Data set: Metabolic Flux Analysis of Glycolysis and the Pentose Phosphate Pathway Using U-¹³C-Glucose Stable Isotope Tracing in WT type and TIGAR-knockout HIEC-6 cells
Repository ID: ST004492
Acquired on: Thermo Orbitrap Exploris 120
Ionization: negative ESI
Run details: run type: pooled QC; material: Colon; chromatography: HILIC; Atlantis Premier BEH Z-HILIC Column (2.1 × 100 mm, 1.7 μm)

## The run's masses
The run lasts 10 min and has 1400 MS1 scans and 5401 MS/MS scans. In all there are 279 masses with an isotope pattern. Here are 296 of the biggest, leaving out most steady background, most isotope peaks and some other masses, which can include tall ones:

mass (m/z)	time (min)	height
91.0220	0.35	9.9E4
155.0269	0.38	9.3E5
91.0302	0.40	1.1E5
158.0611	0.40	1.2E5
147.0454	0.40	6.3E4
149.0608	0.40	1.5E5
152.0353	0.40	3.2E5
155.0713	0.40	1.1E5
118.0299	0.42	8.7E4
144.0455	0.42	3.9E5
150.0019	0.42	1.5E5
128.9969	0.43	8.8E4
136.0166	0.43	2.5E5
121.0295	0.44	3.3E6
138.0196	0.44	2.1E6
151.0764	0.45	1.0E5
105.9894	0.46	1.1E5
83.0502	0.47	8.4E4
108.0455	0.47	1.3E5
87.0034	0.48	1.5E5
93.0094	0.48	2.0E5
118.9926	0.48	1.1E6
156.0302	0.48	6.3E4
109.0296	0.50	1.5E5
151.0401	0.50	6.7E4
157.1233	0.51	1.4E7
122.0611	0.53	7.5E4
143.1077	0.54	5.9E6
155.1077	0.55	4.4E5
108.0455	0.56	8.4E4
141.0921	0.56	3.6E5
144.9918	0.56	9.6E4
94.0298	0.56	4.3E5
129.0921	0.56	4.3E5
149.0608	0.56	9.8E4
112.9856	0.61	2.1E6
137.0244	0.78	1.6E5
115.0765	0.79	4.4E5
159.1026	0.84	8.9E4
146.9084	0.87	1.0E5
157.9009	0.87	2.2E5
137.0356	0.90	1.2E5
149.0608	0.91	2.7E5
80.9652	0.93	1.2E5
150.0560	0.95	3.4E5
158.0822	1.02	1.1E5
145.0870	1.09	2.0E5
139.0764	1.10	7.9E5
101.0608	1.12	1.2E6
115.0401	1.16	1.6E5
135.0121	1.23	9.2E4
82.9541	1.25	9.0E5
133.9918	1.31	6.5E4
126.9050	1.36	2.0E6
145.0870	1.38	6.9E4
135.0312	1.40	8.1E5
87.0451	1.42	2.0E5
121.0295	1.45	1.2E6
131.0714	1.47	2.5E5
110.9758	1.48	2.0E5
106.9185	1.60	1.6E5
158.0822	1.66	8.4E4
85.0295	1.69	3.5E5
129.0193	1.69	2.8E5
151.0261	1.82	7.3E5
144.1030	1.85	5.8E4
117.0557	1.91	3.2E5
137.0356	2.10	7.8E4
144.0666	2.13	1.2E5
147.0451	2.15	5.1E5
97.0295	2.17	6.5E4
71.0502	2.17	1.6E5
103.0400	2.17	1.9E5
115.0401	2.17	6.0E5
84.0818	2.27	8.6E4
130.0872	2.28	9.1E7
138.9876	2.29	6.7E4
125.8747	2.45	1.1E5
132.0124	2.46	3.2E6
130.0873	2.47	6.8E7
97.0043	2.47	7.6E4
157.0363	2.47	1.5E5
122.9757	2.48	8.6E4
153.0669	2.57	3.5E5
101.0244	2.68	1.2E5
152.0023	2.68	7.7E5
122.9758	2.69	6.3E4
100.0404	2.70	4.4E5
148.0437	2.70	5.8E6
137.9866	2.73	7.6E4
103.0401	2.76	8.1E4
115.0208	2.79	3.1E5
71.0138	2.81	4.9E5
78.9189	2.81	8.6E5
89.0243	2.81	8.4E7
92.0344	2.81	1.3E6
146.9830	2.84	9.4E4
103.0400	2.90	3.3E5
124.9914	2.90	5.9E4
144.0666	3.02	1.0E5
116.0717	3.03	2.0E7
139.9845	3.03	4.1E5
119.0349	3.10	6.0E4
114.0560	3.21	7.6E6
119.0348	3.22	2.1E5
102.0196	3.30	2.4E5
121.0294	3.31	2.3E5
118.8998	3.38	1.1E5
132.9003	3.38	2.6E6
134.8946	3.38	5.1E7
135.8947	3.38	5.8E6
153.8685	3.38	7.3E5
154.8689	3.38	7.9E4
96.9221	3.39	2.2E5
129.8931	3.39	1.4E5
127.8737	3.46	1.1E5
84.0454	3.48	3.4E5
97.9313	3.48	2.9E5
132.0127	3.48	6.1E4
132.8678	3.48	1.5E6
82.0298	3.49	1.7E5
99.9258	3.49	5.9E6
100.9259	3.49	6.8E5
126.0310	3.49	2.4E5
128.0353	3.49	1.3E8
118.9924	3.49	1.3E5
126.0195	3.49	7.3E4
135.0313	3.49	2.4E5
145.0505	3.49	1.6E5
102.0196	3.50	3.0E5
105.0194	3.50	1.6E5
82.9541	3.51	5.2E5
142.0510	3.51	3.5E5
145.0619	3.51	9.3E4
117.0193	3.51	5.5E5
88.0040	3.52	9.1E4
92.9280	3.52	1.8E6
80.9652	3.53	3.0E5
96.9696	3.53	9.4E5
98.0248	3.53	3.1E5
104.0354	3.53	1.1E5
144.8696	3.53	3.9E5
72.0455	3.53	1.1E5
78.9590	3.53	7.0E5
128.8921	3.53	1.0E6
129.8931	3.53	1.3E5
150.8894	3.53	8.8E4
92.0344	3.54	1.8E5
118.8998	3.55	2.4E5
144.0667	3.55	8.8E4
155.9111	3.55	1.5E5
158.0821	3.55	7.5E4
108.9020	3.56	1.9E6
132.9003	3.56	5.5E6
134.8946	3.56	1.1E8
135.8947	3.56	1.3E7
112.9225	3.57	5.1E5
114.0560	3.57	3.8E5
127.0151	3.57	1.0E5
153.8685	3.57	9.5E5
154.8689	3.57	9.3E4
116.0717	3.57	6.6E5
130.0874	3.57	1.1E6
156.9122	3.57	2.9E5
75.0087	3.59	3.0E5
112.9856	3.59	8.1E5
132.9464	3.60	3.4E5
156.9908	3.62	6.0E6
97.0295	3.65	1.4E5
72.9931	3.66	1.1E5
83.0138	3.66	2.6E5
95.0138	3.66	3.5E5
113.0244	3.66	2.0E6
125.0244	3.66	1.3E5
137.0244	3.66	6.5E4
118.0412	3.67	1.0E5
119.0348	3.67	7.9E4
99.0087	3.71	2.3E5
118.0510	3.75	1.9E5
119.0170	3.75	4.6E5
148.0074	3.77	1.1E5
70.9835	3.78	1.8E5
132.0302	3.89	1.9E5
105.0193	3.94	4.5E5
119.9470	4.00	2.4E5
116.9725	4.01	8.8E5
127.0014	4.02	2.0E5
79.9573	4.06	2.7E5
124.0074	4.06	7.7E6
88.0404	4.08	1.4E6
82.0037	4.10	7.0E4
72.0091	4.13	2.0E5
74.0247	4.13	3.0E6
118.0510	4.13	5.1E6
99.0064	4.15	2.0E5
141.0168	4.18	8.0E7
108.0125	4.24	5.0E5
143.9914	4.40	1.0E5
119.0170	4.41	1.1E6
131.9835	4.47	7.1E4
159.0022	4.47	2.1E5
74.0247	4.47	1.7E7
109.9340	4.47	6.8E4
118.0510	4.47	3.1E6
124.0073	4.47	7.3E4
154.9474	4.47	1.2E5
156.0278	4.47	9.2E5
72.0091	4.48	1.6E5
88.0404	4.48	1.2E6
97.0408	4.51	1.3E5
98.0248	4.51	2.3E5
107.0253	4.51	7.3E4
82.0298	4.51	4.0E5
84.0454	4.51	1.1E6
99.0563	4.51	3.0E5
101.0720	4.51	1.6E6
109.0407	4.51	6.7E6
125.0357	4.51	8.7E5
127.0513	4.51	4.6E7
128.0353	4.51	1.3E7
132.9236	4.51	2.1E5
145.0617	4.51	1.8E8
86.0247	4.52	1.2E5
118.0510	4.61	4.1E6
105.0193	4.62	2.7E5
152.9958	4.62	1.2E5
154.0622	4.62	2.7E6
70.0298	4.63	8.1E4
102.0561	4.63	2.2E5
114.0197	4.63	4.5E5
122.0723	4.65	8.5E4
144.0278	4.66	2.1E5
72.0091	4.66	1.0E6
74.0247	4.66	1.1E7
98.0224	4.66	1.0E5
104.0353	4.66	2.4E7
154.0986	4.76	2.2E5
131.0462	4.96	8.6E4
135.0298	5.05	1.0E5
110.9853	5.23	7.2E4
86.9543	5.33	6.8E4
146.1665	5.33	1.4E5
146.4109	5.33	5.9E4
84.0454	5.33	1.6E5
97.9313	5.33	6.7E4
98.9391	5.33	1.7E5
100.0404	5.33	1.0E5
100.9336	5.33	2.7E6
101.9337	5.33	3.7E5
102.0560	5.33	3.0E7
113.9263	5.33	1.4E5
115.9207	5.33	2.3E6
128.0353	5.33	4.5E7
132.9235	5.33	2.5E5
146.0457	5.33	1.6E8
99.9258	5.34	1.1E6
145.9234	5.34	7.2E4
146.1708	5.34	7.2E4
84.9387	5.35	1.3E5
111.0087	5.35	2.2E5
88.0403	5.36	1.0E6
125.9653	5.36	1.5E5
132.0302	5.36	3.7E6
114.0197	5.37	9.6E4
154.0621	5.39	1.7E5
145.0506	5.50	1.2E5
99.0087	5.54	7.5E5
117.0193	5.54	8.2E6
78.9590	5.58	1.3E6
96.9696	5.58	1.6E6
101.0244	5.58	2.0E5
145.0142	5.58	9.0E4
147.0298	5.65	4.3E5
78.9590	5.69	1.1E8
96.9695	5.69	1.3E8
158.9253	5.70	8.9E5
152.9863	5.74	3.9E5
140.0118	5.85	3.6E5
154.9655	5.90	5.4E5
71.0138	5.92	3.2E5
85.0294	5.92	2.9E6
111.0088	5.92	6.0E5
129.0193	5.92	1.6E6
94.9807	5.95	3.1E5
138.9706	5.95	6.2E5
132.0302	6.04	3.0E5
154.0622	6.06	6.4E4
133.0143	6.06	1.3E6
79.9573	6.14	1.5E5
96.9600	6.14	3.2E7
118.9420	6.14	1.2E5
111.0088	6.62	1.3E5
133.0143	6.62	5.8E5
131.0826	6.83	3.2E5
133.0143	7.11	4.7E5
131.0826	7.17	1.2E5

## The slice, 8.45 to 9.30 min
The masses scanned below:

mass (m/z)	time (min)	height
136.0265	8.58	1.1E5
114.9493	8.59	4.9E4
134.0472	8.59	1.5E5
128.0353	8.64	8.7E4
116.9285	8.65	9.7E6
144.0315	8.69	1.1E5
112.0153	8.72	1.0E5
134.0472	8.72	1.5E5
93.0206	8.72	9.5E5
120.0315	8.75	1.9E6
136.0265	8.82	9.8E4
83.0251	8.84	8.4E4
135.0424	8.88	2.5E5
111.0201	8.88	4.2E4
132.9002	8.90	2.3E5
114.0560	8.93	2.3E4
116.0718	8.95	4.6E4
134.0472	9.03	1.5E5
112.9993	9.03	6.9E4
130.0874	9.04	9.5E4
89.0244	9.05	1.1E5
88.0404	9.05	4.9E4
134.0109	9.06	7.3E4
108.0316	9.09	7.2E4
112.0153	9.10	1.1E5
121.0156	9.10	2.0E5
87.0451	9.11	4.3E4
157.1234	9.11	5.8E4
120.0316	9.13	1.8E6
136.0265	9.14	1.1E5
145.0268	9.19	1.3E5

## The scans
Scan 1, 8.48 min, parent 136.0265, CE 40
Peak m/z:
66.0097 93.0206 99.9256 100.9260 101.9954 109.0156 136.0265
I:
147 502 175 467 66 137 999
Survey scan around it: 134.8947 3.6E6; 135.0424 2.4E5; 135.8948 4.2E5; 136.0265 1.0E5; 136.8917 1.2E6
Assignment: Ion C4H2N5O-, likely [M-H]- of C4H3N5O; structure open.

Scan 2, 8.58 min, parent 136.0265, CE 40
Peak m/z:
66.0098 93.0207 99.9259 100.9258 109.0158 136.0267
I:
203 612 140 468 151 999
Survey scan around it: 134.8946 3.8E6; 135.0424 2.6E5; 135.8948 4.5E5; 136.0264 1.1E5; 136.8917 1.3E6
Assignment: Ion C4H2N5O-, likely [M-H]- of C4H3N5O; structure open.

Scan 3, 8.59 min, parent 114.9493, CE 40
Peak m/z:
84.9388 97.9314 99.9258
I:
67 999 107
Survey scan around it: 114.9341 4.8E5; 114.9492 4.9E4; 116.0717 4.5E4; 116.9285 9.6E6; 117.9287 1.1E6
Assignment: Likely inorganic or metal-containing ion. The spectrum may be mixed.

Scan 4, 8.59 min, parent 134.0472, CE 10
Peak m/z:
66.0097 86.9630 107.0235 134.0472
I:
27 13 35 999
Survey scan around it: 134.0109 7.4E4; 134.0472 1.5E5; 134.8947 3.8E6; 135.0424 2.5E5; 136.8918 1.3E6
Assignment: The ion is C5H4N5-.

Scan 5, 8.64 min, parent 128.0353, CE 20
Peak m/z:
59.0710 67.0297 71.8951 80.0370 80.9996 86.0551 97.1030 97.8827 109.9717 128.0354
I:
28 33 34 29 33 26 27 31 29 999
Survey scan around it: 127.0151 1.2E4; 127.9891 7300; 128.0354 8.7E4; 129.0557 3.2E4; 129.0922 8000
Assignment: Tentative composition C5H6NO3-.

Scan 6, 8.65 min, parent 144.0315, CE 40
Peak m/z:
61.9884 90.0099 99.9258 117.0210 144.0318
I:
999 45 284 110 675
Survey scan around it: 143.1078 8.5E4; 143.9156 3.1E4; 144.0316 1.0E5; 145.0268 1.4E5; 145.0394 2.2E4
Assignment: Tentative composition C6H2N5-. Some main peaks are unassigned, so the spectrum may be mixed.

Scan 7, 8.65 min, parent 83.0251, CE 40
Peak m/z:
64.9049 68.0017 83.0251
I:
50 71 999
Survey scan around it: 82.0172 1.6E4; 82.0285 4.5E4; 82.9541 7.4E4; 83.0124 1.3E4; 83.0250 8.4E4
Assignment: Ion C3H3N2O-, likely [M-H]- of C3H4N2O; structure open. A better scan would help confirm this. The spectrum may be mixed.
Ranked candidates for C3H4N2O [M-H]-:
- Cyanoacetamide, N#CCC(N)=O: 23%
- 1,3-Dihydroimidazol-2-one, O=c1[nH]cc[nH]1: 3%
- other: 74%
Peak assignments:
- 68.0017: C2N2O-•
- 83.0251: C3H3N2O- precursor

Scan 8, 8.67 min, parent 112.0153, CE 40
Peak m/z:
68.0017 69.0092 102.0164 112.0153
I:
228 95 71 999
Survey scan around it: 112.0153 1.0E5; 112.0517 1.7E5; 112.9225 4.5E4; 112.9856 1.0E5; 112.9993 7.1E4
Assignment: Ion C3H2N3O2-, likely [M-H]- of C3H3N3O2; structure open.
Ranked candidates for C3H3N3O2 [M-H]-:
- Nitroimidazole, O=[N+]([O-])c1ncc[nH]1: 29%
- 2-amino-1H-imidazole-4,5-dione, NC1=NC(=O)C(=O)N1: 4%
- 2H-1,2,4-triazine-3,5-dione, O=c1cn[nH]c(=O)[nH]1: 3%
- other: 64%
Peak assignments:
- 68.0017: C2N2O-•
- 69.0092: C2HN2O- loss of HNCO
- 112.0153: C3H2N3O2- precursor

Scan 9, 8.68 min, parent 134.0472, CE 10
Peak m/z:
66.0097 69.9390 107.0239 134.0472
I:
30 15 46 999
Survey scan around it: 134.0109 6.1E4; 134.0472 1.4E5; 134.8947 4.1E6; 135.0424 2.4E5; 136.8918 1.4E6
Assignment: The ion is C5H4N5-.

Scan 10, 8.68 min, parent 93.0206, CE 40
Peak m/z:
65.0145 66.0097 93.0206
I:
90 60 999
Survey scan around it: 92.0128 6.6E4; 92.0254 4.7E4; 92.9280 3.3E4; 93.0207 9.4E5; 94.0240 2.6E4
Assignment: Ion C3HN4-, likely [M-H]- of C3H2N4; structure open.

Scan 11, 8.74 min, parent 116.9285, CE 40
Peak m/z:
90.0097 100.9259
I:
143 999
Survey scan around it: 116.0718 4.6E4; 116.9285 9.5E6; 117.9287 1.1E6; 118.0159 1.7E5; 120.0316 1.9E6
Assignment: Likely inorganic or metal-containing ion.

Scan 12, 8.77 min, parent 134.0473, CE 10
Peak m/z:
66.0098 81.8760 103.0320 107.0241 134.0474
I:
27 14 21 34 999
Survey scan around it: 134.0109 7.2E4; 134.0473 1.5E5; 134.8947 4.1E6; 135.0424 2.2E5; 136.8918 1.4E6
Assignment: The ion is C5H4N5-.

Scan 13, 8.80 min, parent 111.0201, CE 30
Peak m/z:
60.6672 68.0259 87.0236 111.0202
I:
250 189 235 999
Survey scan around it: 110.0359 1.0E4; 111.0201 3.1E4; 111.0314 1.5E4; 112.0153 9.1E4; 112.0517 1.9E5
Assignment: Tentative composition C4H3N2O2-. A better scan would help confirm this.

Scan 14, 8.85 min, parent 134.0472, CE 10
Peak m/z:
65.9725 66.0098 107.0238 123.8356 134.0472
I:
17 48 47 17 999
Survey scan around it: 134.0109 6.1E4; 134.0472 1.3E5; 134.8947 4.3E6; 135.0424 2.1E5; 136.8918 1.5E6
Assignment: The ion is C5H4N5-.

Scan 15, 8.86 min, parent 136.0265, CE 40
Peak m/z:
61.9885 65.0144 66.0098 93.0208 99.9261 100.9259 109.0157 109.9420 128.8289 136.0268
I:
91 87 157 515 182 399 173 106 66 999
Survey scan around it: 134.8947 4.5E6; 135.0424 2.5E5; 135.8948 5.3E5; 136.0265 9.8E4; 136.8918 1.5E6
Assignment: The ion is C4H2N5O-.
Peak assignments:
- 65.0144: C3HN2- loss of CHN3O
- 136.0268: C4H2N5O- precursor

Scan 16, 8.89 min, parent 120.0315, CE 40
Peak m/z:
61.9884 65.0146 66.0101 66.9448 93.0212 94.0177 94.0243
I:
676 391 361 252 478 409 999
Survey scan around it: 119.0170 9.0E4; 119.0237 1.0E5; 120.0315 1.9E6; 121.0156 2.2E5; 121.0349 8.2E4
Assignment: Tentative composition C4H2N5-. Some main peaks are unassigned, so the spectrum may be mixed.

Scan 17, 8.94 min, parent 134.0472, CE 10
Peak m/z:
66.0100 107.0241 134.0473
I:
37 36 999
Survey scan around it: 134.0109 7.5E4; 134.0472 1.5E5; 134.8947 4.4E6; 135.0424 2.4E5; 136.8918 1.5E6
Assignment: The ion is C5H4N5-.

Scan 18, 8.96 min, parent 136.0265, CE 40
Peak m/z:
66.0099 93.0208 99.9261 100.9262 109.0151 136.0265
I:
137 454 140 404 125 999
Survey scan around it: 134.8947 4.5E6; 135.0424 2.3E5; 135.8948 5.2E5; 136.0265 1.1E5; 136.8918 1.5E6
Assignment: Ion C4H2N5O-, likely [M-H]- of C4H3N5O; structure open.

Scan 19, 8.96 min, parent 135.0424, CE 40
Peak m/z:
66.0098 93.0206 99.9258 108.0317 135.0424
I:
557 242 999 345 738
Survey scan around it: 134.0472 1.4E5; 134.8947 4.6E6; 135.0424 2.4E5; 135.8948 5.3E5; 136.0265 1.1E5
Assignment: Ion C4H3N6-, likely [M-H]- of C4H4N6; structure open. The spectrum may be mixed.
Ranked candidates for C4H4N6 [M-H]-:
- [1,2,4]triazolo[1,5-a][1,3,5]triazin-7-amine, Nc1ncnc2ncnn12: 5%
- 4,6-diamino-1,3,5-triazine-2-carbonitrile, N#Cc1nc(N)nc(N)n1: 5%
- N=c1nc2nc[nH]nc-2[nH]1 (in silico): 3%
- other: 87%

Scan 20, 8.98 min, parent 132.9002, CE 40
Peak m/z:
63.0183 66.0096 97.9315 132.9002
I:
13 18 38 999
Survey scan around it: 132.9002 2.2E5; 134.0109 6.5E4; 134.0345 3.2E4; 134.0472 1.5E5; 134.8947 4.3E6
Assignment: Likely inorganic or metal-containing ion. A better scan would help confirm this.

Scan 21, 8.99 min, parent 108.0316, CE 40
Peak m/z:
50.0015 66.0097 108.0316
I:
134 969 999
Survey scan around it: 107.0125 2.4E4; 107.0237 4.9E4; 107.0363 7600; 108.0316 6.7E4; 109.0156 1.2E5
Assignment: The ion is C3H2N5-. Possibly formed in the source.

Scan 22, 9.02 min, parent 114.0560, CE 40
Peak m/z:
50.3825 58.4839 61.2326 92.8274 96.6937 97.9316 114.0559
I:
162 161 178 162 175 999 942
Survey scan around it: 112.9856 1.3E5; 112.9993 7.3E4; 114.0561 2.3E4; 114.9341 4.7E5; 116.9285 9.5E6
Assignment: The ion is C5H8NO2-. A better scan would help confirm this. Some main peaks are unassigned, so the spectrum may be mixed.

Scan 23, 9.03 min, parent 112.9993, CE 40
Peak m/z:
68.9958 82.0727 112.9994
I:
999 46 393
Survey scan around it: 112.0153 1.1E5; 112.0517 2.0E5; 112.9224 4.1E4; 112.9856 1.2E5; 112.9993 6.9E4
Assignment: Tentative composition C3HN2O3-. A better scan would help confirm this. Some main peaks are unassigned, so the spectrum may be mixed. The spectrum may be mixed.

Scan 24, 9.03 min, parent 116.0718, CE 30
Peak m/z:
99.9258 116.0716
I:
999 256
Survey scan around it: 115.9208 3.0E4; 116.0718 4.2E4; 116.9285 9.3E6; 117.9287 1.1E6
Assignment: Tentative composition C5H10NO2-. Some main peaks are unassigned, so the spectrum may be mixed. The spectrum may be mixed.

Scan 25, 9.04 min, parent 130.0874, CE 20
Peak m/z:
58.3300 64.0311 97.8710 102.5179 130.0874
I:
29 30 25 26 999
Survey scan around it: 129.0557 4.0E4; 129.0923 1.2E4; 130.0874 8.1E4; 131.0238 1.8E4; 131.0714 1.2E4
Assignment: The ion is C6H12NO2-. A better scan would help confirm this.

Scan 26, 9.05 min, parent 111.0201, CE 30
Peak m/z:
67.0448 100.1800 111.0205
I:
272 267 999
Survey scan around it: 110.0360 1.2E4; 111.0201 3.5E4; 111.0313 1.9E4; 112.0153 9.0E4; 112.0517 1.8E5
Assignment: Tentative composition C4H3N2O2-. A better scan would help confirm this.

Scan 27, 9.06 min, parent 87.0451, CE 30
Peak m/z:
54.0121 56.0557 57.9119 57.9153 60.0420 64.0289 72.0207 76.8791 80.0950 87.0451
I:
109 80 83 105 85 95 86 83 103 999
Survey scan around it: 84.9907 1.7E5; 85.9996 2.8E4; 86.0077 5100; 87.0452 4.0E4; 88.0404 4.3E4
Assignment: Tentative composition C4H7O2-.

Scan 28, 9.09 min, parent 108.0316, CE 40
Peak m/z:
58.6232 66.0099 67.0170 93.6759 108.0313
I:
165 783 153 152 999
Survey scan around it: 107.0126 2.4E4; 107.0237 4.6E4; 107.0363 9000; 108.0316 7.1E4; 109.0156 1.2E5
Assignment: The ion is C3H2N5-. Possibly formed in the source.

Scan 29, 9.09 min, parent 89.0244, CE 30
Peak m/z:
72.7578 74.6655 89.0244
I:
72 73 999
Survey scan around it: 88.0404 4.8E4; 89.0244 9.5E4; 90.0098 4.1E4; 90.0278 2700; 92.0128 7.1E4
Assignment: Tentative composition C3H5O3-. A better scan would help confirm this.

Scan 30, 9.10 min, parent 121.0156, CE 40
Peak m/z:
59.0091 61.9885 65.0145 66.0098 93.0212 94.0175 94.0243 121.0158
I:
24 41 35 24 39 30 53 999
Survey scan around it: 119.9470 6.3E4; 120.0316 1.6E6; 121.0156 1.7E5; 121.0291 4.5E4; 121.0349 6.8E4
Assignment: Tentative composition C4HN4O-.

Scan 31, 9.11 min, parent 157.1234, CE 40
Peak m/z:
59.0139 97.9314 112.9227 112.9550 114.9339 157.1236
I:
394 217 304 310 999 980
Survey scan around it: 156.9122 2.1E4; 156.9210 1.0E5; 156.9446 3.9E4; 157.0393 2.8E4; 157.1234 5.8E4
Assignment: Ion C9H17O2-, likely [M-H]- of C9H18O2; structure open. The spectrum may be mixed.

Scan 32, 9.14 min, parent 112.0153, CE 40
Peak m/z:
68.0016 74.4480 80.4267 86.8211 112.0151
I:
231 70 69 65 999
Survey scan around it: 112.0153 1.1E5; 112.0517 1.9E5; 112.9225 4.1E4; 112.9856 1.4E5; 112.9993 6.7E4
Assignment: Ion C3H2N3O2-, likely [M-H]- of C3H3N3O2; structure open. A better scan would help confirm this. The spectrum may be mixed.
Peak assignments:
- 68.0016: C2N2O-•
- 112.0151: C3H2N3O2- precursor

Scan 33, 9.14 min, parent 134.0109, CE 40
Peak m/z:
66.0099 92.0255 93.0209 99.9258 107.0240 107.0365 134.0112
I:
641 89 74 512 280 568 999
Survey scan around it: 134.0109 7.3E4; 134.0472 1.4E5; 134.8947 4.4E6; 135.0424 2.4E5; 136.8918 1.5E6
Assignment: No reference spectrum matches. No confident formula. The spectrum may be mixed.

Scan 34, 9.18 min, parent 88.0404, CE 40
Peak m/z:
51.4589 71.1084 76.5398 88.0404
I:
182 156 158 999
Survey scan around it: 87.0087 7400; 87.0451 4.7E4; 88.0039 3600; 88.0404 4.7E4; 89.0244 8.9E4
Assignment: Tentative composition C3H6NO2-. A better scan would help confirm this.

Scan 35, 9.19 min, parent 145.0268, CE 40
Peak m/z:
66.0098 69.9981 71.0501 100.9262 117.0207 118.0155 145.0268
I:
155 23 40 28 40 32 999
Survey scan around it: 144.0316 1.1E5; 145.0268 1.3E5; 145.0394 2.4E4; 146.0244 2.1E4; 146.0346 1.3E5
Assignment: Ion C5HN6-, likely [M-H]- of C5H2N6; structure open.

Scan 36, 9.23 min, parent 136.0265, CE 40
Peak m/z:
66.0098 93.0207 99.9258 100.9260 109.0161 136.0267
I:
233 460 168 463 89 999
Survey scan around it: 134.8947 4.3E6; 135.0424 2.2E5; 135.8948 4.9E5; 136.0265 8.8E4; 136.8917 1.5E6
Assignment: Ion C4H2N5O-, likely [M-H]- of C4H3N5O; structure open. The spectrum may be mixed.

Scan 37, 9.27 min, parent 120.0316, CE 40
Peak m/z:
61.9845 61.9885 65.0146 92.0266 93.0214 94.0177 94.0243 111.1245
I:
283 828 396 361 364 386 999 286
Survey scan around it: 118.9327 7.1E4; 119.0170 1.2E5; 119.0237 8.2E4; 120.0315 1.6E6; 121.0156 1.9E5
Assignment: Tentative composition C4H2N5-. Some main peaks are unassigned, so the spectrum may be mixed.

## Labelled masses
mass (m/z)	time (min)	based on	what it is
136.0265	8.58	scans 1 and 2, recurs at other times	probably C4H3N5O [M-H]- (perhaps background, or a peak's tail)
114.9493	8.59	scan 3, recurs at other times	probably an inorganic or metal-containing ion (perhaps background, or a peak's tail)
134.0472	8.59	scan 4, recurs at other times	C5H4N5- (perhaps background, or a peak's tail)
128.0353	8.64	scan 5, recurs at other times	tentatively C5H6NO3- (perhaps background, or a peak's tail)
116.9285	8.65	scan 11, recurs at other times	probably an inorganic or metal-containing ion (perhaps background, or a peak's tail)
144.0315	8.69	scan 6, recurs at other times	tentatively C6H2N5- (the spectrum may be mixed) (perhaps background, or a peak's tail)
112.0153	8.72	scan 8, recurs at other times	probably C3H3N3O2 [M-H]- (perhaps background, or a peak's tail)
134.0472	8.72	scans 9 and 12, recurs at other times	C5H4N5- (perhaps background, or a peak's tail)
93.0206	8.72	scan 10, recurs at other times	probably C3H2N4 [M-H]- (perhaps background, or a peak's tail)
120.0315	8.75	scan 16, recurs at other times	tentatively C4H2N5- (the spectrum may be mixed) (perhaps background, or a peak's tail)
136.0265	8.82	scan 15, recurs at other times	C4H2N5O- (perhaps background, or a peak's tail)
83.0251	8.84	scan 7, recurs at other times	probably C3H4N2O [M-H]- (the spectrum may be mixed) (perhaps background, or a peak's tail)
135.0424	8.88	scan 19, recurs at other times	probably C4H4N6 [M-H]- (the spectrum may be mixed) (perhaps background, or a peak's tail)
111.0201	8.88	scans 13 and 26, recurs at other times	tentatively C4H3N2O2- (perhaps background, or a peak's tail)
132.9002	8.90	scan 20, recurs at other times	probably an inorganic or metal-containing ion (perhaps background, or a peak's tail)
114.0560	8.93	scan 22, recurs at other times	probably C5H8NO2- (the spectrum may be mixed) (perhaps background, or a peak's tail)
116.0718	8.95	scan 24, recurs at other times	tentatively C5H10NO2- (the spectrum may be mixed) (perhaps background, or a peak's tail)
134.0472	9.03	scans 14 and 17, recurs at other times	C5H4N5- (perhaps background, or a peak's tail)
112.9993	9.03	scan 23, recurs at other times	tentatively C3HN2O3- (the spectrum may be mixed) (perhaps background, or a peak's tail)
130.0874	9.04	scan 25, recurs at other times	probably C6H12NO2- (perhaps background, or a peak's tail)
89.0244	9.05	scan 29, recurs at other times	tentatively C3H5O3- (perhaps background, or a peak's tail)
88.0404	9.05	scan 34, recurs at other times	tentatively C3H6NO2- (perhaps background, or a peak's tail)
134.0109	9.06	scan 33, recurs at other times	not assigned (perhaps background, or a peak's tail)
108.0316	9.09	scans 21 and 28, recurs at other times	probably C3H2N5- (perhaps background, or a peak's tail)
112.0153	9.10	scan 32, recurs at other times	probably C3H3N3O2 [M-H]- (the spectrum may be mixed) (perhaps background, or a peak's tail)
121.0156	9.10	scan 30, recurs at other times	tentatively C4HN4O- (perhaps background, or a peak's tail)
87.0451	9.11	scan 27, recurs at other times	tentatively C4H7O2- (perhaps background, or a peak's tail)
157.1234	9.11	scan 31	probably C9H18O2 [M-H]- (the spectrum may be mixed)
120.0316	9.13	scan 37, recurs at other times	tentatively C4H2N5- (the spectrum may be mixed) (perhaps background, or a peak's tail)
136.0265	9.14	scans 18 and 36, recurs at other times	probably C4H3N5O [M-H]- (perhaps background, or a peak's tail)
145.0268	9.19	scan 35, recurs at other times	probably C5H2N6 [M-H]- (perhaps background, or a peak's tail)